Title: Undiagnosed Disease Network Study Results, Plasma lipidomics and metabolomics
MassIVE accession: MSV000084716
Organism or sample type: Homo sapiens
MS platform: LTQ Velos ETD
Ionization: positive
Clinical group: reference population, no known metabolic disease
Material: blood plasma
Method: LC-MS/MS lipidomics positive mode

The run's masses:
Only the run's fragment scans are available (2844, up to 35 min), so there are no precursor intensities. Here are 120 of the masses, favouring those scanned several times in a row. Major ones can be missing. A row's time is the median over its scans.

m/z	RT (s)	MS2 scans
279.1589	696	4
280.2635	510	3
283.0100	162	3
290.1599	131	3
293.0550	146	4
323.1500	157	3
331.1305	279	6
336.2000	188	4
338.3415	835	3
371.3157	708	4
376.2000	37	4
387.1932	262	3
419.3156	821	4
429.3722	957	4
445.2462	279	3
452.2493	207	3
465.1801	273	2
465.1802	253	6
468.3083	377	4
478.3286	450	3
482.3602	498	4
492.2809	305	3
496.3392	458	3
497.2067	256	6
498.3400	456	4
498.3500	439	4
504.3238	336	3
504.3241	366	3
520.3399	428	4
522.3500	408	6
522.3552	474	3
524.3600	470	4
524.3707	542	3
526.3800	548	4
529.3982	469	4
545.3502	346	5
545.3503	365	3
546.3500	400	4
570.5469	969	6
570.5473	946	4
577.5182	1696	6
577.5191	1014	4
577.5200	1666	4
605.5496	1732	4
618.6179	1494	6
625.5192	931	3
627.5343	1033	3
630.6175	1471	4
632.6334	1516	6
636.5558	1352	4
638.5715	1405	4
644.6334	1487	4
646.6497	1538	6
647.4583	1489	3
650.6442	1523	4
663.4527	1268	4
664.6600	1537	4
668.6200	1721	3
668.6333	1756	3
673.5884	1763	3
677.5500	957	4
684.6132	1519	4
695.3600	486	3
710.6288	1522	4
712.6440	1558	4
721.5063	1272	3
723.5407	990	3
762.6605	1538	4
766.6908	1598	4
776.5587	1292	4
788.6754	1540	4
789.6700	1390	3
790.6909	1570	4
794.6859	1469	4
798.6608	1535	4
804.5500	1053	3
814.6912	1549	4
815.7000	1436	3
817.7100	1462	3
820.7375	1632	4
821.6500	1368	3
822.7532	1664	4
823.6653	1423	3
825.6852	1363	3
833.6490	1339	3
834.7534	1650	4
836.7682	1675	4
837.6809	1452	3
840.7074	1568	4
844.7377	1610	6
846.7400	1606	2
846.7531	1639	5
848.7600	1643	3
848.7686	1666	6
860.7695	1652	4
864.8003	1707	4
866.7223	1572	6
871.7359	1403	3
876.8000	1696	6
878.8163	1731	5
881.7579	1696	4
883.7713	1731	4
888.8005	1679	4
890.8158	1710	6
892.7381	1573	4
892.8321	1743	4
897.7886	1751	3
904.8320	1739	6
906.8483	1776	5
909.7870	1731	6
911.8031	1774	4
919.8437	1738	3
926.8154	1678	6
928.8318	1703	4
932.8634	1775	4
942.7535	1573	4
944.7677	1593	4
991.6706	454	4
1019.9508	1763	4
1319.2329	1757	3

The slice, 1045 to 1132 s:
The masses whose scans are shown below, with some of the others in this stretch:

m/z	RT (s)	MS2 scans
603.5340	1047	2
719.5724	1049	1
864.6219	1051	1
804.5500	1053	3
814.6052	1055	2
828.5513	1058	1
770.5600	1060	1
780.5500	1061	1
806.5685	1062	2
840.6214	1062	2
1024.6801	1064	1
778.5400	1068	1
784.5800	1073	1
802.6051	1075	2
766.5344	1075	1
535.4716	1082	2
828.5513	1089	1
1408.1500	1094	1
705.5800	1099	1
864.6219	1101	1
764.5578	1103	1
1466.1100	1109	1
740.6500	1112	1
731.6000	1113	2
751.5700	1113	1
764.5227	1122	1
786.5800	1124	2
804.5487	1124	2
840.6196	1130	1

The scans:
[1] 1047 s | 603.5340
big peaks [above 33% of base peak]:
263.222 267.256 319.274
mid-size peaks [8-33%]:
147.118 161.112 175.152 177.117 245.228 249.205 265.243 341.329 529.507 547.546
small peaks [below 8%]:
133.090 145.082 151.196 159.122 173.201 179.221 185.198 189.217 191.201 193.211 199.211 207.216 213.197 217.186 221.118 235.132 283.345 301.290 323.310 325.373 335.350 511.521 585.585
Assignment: Ion formula probably C39H71O4+.

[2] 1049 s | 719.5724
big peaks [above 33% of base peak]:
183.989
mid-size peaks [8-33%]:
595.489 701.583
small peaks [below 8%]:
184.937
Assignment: Ion formula probably C39H80N2O7P+. This scan alone may not settle the call.

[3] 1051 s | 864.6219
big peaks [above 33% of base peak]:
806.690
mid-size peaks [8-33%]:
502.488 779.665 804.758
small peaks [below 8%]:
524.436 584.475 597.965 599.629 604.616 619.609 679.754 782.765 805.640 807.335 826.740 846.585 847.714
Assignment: Ion formula probably C46H90NO11S+. This scan alone may not settle the call. Much of the strong signal is not assigned to this ion.

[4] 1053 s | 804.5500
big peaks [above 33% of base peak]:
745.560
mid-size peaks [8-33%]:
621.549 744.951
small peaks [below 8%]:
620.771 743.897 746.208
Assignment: Ion formula probably C44H80NNaO8P+.

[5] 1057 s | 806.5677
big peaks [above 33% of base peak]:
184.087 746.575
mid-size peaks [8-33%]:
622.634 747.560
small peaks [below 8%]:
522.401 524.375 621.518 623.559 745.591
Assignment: C46H81NO8P+; most likely C46H80NO8P as [M+H]+. No structure assigned. Likely class: Glycerophospholipids. This scan alone may not settle the call.
Assigned peaks: 747.560: C44H78NO6P+•

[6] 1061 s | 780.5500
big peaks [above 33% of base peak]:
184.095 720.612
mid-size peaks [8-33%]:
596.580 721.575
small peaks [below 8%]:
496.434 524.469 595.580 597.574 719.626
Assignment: Ion formula probably C44H79NO8P+. This scan alone may not settle the call.

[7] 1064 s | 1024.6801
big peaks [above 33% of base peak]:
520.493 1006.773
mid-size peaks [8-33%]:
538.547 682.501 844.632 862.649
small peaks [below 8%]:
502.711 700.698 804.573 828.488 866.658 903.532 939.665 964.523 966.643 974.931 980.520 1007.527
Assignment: Ion formula probably C52H98NO18+. This scan alone may not settle the call. Much of the strong signal is not assigned to this ion.

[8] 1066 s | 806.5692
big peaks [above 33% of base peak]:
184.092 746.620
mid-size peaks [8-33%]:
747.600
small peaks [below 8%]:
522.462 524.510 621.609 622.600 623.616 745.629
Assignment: Ion formula probably C46H81NO8P+. This scan alone may not settle the call. Much of the strong signal is not assigned to this ion.

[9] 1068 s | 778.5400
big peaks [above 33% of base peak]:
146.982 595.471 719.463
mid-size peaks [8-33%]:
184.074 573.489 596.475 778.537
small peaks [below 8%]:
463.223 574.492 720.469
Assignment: Ion formula probably C42H78NNaO8P+. Likely class: Glycerophospholipids.
Assigned peaks: 778.537: precursor; 719.463: C39H69NaO8P+ loss of C3H9N; 573.489: C37H65O4+; 146.982: C2H5NaO4P+

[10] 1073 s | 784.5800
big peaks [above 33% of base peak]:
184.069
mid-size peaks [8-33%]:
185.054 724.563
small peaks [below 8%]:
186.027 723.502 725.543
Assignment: Ion formula probably C42H84NNaO8P+. Much of the strong signal is not assigned to this ion.

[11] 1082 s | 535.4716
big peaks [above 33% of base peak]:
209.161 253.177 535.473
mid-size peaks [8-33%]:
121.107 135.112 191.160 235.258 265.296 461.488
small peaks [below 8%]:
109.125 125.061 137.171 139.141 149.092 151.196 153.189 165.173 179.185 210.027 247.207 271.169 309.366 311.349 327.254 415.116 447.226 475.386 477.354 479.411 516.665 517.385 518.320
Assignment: Composition C34H63O4+; not identified further. This scan alone may not settle the call. Much of the strong signal is not assigned to this ion.

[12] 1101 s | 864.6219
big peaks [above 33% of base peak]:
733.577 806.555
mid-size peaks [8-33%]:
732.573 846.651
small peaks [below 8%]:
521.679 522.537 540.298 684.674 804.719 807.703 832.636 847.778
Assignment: Ion formula probably C46H88NO13+. What was isolated is the M+2 isotope of that ion.

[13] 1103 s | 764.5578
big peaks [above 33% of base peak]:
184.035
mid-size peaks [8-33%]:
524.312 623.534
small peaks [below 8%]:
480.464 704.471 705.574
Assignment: Ion formula probably C44H79NO7P+. This scan alone may not settle the call.

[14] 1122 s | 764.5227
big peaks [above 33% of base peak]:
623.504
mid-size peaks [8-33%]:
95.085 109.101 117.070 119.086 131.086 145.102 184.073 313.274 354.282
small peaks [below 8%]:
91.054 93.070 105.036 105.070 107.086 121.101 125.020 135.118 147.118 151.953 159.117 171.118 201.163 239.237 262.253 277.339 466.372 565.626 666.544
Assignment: Composition C43H75NO8P+; not identified further. Likely class: Glycerophospholipids.
Assigned peaks: 666.544: C43H72NO4+ loss of H3PO4; 623.504: C41H67O4+ loss of C2H8NO4P; 313.274: C19H37O3+; 262.253: C18H32N+; 239.237: C16H31O+; 201.163: C15H21+; 184.073: C5H15NO4P+; 159.117: C12H15+; 145.102: C11H13+; 131.086: C10H11+; 121.101: C9H13+; 119.086: C9H11+; 117.070: C9H9+; 109.101: C8H13+; 107.086: C8H11+; 105.070: C8H9+; 95.085: C7H11+; 93.070: C7H9+; 91.054: C7H7+

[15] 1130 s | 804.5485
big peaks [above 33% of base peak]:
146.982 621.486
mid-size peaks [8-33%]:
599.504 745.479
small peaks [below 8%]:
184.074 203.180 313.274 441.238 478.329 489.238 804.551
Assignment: C44H80NNaO8P+; most likely C44H80NO8P as [M+Na]+. No structure assigned. Likely class: Glycerophospholipids.
Assigned peaks: 804.551: precursor; 745.479: C41H71NaO8P+ loss of C3H9N; 489.238: C25H39NaO6P+; 313.274: C19H37O3+; 146.982: C2H5NaO4P+

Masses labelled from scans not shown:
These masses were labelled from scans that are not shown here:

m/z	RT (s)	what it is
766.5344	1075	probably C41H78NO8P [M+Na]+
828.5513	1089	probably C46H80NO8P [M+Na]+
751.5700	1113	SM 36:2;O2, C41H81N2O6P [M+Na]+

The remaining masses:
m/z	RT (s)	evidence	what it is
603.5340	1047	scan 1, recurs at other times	tentatively C39H71O4+ (perhaps background, or a peak's tail)
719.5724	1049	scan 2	tentatively C39H80N2O7P+
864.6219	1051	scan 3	tentatively C46H90NO11S+ (the spectrum may be mixed)
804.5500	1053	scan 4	tentatively C44H80NNaO8P+
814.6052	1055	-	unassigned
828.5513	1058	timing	probably [M+Na]+ of the molecule that gives 806.5685 (C46H80NO8P)
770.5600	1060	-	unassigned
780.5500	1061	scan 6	tentatively C44H79NO8P+
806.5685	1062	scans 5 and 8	probably C46H80NO8P [M+H]+
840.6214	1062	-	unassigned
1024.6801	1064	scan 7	tentatively C52H98NO18+ (the spectrum may be mixed)
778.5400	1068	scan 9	tentatively C42H78NNaO8P+
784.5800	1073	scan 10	tentatively C42H84NNaO8P+ (the spectrum may be mixed)
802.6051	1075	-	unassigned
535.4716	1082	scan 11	probably C34H63O4+ (the spectrum may be mixed)
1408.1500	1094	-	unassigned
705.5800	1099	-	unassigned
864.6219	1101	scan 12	perhaps an isotope peak of C46H88NO13+
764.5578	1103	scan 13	tentatively C44H79NO7P+
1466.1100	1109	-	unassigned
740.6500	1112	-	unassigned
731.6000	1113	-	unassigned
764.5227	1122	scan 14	C43H75NO8P+
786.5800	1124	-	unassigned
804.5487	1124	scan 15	probably C44H80NO8P [M+Na]+
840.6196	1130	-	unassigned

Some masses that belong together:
- At 1062 s, 2 masses probably come from one molecule, C46H80NO8P: 806.5685 [M+H]+ and 828.5513 [M+Na]+.